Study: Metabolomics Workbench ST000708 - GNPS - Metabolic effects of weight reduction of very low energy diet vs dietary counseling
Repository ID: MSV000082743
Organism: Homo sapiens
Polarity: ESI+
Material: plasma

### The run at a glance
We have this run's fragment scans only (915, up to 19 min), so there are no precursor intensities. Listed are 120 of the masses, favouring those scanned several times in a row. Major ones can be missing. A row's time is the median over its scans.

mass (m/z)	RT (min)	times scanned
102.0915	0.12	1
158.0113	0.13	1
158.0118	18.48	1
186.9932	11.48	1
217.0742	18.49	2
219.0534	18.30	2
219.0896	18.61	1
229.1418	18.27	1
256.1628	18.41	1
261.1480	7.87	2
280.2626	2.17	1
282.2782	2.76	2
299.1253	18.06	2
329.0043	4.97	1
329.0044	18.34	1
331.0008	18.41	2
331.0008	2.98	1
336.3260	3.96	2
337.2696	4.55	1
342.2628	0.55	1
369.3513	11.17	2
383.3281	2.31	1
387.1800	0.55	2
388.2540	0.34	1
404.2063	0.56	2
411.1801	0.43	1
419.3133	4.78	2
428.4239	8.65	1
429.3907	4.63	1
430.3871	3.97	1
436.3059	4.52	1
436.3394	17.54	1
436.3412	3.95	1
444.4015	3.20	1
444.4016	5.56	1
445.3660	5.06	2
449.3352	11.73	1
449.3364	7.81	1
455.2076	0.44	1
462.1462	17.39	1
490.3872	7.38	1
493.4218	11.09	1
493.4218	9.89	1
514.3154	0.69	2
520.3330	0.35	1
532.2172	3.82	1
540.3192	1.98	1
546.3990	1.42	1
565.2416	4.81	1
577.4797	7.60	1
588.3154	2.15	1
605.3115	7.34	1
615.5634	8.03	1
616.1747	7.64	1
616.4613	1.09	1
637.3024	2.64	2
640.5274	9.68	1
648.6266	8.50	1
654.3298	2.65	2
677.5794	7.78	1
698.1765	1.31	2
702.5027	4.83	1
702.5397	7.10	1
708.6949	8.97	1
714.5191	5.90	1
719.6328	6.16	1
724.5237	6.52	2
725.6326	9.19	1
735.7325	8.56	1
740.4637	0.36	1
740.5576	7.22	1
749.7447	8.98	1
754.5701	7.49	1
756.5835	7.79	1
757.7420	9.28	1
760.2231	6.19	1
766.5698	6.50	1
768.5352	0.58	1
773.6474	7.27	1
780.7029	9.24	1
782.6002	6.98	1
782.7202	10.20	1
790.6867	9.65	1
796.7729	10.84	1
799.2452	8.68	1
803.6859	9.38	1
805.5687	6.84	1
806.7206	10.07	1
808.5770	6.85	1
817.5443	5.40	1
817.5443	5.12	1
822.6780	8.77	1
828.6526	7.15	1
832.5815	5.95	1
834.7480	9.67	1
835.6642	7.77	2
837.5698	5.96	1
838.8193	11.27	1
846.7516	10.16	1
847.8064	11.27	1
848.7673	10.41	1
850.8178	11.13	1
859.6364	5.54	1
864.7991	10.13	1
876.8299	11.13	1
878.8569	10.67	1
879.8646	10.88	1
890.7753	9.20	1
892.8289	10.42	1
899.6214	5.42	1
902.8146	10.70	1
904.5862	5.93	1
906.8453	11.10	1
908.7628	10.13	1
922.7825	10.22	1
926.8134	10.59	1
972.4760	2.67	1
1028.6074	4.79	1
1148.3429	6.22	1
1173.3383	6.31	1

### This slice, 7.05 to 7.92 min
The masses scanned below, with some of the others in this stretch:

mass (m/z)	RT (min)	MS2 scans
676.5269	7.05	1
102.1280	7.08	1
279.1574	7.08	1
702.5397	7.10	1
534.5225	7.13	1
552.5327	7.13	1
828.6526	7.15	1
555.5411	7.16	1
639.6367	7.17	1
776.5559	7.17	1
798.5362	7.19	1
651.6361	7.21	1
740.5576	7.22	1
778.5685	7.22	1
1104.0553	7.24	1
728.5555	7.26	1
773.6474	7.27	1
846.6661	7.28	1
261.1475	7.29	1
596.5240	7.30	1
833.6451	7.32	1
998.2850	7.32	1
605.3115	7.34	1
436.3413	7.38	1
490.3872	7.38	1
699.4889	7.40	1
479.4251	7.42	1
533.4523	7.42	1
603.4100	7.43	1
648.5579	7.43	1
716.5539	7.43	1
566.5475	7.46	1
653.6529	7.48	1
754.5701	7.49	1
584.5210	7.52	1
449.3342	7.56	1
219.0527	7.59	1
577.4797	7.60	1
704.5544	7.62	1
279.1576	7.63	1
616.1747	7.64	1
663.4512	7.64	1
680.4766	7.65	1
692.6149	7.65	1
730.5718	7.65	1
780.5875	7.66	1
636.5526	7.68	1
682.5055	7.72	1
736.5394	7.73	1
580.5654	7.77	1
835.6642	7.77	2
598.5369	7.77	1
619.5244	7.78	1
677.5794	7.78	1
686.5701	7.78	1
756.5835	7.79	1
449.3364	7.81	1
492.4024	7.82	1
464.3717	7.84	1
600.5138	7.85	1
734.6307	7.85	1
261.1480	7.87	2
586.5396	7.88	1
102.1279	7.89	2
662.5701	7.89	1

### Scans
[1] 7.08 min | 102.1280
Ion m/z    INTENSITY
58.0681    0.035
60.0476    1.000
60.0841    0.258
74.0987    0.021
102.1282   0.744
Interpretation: Tentative composition C6H16N+. Some main peaks are unassigned, so the spectrum may be mixed.

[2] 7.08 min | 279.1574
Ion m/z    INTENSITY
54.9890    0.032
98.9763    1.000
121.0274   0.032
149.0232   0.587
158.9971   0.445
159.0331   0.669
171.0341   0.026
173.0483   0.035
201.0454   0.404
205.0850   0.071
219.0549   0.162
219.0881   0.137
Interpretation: Reads as calcium adduct ion (CaC10H27N2O4+). Confidence 0.73.

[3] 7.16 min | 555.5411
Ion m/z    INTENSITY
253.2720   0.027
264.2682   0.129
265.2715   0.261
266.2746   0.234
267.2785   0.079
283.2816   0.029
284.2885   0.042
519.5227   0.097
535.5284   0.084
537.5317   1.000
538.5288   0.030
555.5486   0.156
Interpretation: Neutral losses: H2O to 537.5317. Formula candidates: C34H71N2O3+ 0.84. The first would be C34H70N2O3 as [M+H]+. Under C34H71N2O3+: peaks explained: 537.5317 C34H69N2O2+, 519.5227 C34H67N2O+, 264.2682 C18H34N+.

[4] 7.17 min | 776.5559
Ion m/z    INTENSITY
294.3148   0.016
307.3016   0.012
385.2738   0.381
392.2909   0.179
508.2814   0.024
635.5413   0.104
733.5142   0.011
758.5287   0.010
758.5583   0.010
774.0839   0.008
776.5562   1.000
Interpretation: Tentatively the lipid PE O-40:7 (C45H78NO7P, [M+H]+). Confidence 0.51.
Peaks:
294.3148 C20H40N+
385.2738 C25H37O3+
392.2909 C20H43NO4P+
508.2814 C27H43NO6P+
635.5413 C43H71O3+
776.5562 C45H79NO7P+ precursor

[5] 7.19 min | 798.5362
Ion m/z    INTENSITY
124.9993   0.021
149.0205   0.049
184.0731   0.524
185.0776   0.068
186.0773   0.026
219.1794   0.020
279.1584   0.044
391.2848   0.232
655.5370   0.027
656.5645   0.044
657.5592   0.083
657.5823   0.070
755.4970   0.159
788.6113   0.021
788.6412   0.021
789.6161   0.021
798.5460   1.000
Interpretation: Appears at about the same time as scan 4, and the two masses fit one molecule, C45H78NO7P, as [M+H]+ there and [M+Na]+ here. That would make the ion C45H78NNaO7P+.
Peaks:
149.0205 C6H6NaO3+
279.1584 C16H23O4+
391.2848 C24H39O4+
657.5823 C43H77O4+
755.4970 C43H73NaO7P+ (C2H5N lost)
798.5460 C45H78NNaO7P+ precursor

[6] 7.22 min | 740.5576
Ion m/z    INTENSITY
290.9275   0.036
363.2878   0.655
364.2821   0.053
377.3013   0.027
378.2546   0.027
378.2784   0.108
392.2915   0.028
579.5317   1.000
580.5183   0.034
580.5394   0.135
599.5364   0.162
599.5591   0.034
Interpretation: Likely formula C42H78NO7P ([M+H]+, ion C42H79NO7P+). Confidence 0.86.
Peaks:
363.2878 C23H39O3+
579.5317 C37H71O4+
599.5364 C40H71O3+

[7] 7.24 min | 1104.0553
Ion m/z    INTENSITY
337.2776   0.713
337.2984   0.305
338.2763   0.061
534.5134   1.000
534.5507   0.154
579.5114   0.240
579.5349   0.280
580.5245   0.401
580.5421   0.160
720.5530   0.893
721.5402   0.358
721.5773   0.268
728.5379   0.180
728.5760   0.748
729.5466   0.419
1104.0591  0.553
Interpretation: Tentative composition C70H139N2O6+. This scan alone may not settle the call.

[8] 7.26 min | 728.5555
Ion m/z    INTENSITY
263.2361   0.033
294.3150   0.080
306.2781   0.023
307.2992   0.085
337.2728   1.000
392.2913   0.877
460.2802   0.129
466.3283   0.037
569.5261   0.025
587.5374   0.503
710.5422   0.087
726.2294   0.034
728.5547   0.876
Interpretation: The ion is C41H79NO7P+. Confidence 0.99.
Peaks:
294.3150 C20H40N+
307.2992 C21H39O+
337.2728 C21H37O3+
392.2913 C20H43NO4P+
460.2802 C23H43NO6P+
587.5374 C39H71O3+
728.5547 C41H79NO7P+ precursor

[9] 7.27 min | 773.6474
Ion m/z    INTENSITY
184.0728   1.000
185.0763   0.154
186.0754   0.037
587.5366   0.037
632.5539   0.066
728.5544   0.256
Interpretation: [M+H]+ of SM 39:1;O2, C44H89N2O6P (rule-based lipid annotation).
Peaks:
184.0728 C5H15NO4P+

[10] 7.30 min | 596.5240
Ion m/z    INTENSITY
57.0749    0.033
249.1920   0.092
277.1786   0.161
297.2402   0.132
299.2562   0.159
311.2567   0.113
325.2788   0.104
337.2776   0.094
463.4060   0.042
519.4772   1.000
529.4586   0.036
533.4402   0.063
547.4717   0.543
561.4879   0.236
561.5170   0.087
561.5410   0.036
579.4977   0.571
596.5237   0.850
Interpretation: Likely formula C36H66O5 ([M+NH4]+, ion C36H70NO5+). Confidence 0.97. Likely class: Glycerolipids.
Peaks:
277.1786 C17H25O3+
299.2562 C18H35O3+
311.2567 C19H35O3+
519.4772 C34H63O3+ (C2H7NO2 lost)
547.4717 C35H63O4+
561.4879 C36H65O4+ (H2O + NH3 lost)
579.4977 C36H67O5+ (NH3 lost)
596.5237 C36H70NO5+ precursor

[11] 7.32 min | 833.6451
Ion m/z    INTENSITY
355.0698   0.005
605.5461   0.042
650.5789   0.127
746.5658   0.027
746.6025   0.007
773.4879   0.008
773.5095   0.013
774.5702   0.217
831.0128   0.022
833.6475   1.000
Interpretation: The ion is C47H91N2NaO6P+.

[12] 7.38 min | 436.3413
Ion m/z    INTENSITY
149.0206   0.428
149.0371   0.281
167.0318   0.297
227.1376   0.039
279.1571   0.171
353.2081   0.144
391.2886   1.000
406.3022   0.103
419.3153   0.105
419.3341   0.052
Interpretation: The ion is C26H46NO4+. This scan alone may not settle the call.

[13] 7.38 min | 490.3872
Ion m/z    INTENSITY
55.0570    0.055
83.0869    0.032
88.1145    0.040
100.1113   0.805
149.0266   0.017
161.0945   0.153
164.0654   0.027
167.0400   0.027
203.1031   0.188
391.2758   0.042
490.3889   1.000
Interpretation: Likely formula C30H51NO4 ([M+H]+, ion C30H52NO4+). This scan alone may not settle the call. Confidence 0.81.
Peaks:
100.1113 C6H14N+
490.3889 C30H52NO4+ precursor

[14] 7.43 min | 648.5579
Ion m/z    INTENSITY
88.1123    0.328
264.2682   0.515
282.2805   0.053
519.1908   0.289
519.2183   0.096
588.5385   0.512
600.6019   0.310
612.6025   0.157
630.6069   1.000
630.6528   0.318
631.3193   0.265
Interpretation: Neutral losses: C2H4O2 to 588.5385. Small ions: 88.1123 C5H14N+.

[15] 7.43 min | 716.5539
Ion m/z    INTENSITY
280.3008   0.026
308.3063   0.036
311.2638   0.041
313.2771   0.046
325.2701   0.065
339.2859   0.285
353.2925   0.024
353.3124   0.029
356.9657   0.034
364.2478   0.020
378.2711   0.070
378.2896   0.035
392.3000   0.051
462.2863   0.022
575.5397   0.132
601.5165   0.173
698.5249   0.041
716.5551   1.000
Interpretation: Tentative composition C40H79NO7P+.

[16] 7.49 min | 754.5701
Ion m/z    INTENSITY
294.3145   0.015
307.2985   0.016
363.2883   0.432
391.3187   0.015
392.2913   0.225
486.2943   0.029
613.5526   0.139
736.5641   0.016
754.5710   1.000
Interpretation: Tentatively the lipid PE O-38:4 (C43H80NO7P, [M+H]+). Confidence 0.60.
Peaks:
363.2883 C23H39O3+
392.2913 C20H43NO4P+
613.5526 C41H73O3+
754.5710 C43H81NO7P+ precursor

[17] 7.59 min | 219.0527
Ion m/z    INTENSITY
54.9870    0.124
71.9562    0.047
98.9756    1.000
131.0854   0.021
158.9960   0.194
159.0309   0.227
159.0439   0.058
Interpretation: Likely metal adduct ion. Confidence 0.60.

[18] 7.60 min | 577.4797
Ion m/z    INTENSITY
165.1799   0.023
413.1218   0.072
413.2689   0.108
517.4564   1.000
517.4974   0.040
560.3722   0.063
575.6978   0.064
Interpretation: Tentative composition C34H66NaO5+.
Peaks:
517.4564 C32H62NaO3+ (C2H4O2 lost)

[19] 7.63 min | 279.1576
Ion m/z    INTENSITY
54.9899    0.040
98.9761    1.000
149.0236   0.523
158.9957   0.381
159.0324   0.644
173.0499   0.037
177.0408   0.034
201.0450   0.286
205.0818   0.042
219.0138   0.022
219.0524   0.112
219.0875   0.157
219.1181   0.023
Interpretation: Reads as calcium adduct ion (CaC10H27N2O4+). Confidence 0.73.

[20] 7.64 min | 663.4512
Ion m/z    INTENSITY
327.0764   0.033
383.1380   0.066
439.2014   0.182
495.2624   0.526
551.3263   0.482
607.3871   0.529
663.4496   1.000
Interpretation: [M+H]+ of Tris(2,4-di-tert-butylphenyl)phosphate (C42H63O4P); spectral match. CC(C)(C)c1ccc(OP(=O)(Oc2ccc(C(C)(C)C)cc2C(C)(C)C)Oc2ccc(C(C)(C)C)cc2C(C)(C)C)c(C(C)(C)C)c1.
Peaks:
383.1380 C22H24O4P+
439.2014 C26H32O4P+
495.2624 C30H40O4P+
551.3263 C34H48O4P+
607.3871 C38H56O4P+ (C4H8 lost)
663.4496 C42H64O4P+ precursor

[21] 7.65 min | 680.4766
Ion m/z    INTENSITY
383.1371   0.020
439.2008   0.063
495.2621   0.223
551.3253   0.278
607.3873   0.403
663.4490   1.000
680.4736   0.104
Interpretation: Elutes with scan 20, and together they fit one molecule, C42H63O4P, as [M+H]+ there and [M+NH4]+ here. So this ion is probably C42H67NO4P+.
Peaks:
439.2008 C26H32O4P+
551.3253 C34H48O4P+
607.3873 C38H56O4P+ (C4H11N lost)
663.4490 C42H64O4P+ (NH3 lost)
680.4736 C42H67NO4P+ precursor

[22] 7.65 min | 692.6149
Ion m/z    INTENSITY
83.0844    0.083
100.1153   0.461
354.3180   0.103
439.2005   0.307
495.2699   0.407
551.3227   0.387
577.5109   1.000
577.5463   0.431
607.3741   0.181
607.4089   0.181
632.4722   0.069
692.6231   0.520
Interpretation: Tentative composition C43H82NO5+. This scan alone may not settle the call.

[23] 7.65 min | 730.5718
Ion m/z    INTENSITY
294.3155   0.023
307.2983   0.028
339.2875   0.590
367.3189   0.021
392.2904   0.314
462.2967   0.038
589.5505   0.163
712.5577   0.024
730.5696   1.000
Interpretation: Tentatively the lipid PE O-36:2 (C41H80NO7P, [M+H]+). Confidence 0.55.
Peaks:
307.2983 C21H39O+
339.2875 C21H39O3+
392.2904 C20H43NO4P+
462.2967 C23H45NO6P+
730.5696 C41H81NO7P+ precursor

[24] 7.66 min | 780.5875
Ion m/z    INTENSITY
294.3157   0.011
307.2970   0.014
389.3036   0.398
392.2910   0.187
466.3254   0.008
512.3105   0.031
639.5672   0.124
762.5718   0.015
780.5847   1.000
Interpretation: Tentatively the lipid PE O-40:5 (C45H82NO7P, [M+H]+). Confidence 0.52.
Peaks:
389.3036 C25H41O3+
392.2910 C20H43NO4P+
512.3105 C27H47NO6P+
639.5672 C43H75O3+
780.5847 C45H83NO7P+ precursor

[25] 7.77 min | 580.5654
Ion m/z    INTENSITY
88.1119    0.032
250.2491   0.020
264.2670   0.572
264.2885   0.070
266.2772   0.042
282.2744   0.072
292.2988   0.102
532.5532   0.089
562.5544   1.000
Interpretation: Tentatively the lipid Cer 37:1;O2 (C37H73NO3, [M+H]+). Confidence 0.69.
Peaks:
264.2670 C18H34N+
292.2988 C20H38N+
562.5544 C37H72NO2+ (H2O lost)

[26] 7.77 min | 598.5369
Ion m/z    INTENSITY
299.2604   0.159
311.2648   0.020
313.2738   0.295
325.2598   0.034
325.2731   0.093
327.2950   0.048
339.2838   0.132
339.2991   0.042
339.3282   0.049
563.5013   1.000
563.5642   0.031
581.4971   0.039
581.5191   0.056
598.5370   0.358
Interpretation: The fragments point to diacylglycerol: DG 16:0_17:1, C36H68O5, [M+NH4]+.
Peaks:
299.2604 C21H33N+•
313.2738 C19H37O3+
325.2731 C20H37O3+
563.5013 C36H67O4+ (H2O + NH3 lost)
598.5370 C36H72NO5+ precursor

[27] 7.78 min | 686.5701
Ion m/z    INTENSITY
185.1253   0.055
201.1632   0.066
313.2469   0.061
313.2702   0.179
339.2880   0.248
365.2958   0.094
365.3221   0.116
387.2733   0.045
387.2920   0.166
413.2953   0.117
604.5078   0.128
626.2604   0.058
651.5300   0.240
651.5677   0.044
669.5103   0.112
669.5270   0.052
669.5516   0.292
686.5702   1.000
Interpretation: Tentative composition C43H76NO5+.

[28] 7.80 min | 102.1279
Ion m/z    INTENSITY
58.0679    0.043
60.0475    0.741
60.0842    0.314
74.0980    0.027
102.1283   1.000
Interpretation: Tentative composition C6H16N+.

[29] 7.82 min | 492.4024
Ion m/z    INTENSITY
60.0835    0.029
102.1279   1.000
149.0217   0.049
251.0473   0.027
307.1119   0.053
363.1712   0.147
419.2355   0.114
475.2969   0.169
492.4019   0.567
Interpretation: Small ions: 102.1279 C6H16N+. Formula candidates: C30H54NO4+ 0.23.

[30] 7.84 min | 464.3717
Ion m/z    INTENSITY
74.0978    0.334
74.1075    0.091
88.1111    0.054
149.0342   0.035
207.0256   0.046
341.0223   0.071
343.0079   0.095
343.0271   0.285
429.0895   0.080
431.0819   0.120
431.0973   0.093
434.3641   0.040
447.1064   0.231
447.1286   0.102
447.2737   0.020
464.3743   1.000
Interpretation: Neutral losses: CH2O to 434.3641. Small ions: 88.1111 C5H14N+.

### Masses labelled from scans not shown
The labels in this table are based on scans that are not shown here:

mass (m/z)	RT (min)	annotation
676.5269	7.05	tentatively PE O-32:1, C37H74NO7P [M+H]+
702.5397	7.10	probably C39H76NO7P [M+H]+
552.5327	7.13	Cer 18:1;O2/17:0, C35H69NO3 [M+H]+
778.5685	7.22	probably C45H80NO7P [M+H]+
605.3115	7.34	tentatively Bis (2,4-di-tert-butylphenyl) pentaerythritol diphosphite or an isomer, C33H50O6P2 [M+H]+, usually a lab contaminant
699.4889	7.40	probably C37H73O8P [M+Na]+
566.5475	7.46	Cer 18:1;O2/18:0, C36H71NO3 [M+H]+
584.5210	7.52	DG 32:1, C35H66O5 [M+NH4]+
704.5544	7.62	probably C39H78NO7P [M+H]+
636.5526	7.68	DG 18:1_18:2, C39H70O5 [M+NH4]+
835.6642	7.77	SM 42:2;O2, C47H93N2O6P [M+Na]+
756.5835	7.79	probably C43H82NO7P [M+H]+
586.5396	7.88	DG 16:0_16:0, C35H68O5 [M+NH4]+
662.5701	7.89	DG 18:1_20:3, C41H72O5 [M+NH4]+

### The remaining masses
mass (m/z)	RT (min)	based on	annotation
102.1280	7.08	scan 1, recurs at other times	tentatively C6H16N+ (the spectrum may be mixed) (perhaps background, or a peak's tail)
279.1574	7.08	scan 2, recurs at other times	probably a calcium adduct ion (perhaps background, or a peak's tail)
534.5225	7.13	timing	probably [M+H-H2O]+ of the molecule that gives 552.5327 (Cer 18:1;O2/17:0)
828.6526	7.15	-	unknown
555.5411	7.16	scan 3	unknown
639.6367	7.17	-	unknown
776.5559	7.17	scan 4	tentatively PE O-40:7, C45H78NO7P [M+H]+
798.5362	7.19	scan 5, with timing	probably [M+Na]+ of the molecule that gives 776.5559 (tentatively PE O-40:7)
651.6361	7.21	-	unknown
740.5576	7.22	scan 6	probably C42H78NO7P [M+H]+
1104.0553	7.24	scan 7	tentatively C70H139N2O6+
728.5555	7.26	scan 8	C41H79NO7P+
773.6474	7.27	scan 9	SM 39:1;O2, C44H89N2O6P [M+H]+
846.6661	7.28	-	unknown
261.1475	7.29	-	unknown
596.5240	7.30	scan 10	probably C36H66O5 [M+NH4]+
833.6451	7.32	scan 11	probably C47H91N2NaO6P+
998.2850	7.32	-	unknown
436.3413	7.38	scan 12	probably C26H46NO4+
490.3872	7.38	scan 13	probably C30H51NO4 [M+H]+
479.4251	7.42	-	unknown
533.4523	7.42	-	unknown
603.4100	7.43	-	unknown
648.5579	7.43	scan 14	unknown
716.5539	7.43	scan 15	tentatively C40H79NO7P+
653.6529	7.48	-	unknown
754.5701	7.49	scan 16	tentatively PE O-38:4, C43H80NO7P [M+H]+
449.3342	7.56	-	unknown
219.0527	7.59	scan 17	probably a metal adduct ion
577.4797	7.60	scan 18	tentatively C34H66NaO5+
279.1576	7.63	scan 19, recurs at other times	probably a calcium adduct ion (perhaps background, or a peak's tail)
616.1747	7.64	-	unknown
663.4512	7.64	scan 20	putatively Tris(2,4-di-tert-butylphenyl)phosphate, C42H63O4P [M+H]+, usually a lab contaminant
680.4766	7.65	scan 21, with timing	probably [M+NH4]+ of the molecule that gives 663.4512 (putatively Tris(2,4-di-tert-butylphenyl)phosphate), usually a lab contaminant
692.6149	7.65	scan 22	tentatively C43H82NO5+
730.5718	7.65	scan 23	tentatively PE O-36:2, C41H80NO7P [M+H]+
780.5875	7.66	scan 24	tentatively PE O-40:5, C45H82NO7P [M+H]+
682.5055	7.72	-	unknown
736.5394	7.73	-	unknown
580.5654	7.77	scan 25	tentatively Cer 37:1;O2, C37H73NO3 [M+H]+
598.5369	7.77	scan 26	DG 16:0_17:1, C36H68O5 [M+NH4]+
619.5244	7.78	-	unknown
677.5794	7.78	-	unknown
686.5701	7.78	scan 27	tentatively C43H76NO5+
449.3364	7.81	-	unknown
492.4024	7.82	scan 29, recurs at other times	unknown (perhaps background, or a peak's tail)
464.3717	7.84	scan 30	unknown
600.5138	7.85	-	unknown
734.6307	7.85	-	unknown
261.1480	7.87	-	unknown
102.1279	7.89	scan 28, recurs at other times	tentatively C6H16N+ (perhaps background, or a peak's tail)

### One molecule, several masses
- At 7.13 min, 2 masses probably come from one molecule, Cer 18:1;O2/17:0 (C35H69NO3): 552.5327 [M+H]+ and 534.5225 [M+H-H2O]+.
- At 7.17 min, 2 masses probably come from one molecule, tentatively PE O-40:7 (C45H78NO7P): 776.5559 [M+H]+ and 798.5362 [M+Na]+.
- At 7.64 min, 2 masses probably come from one molecule, putatively Tris(2,4-di-tert-butylphenyl)phosphate (C42H63O4P), usually a lab contaminant: 663.4512 [M+H]+ and 680.4766 [M+NH4]+.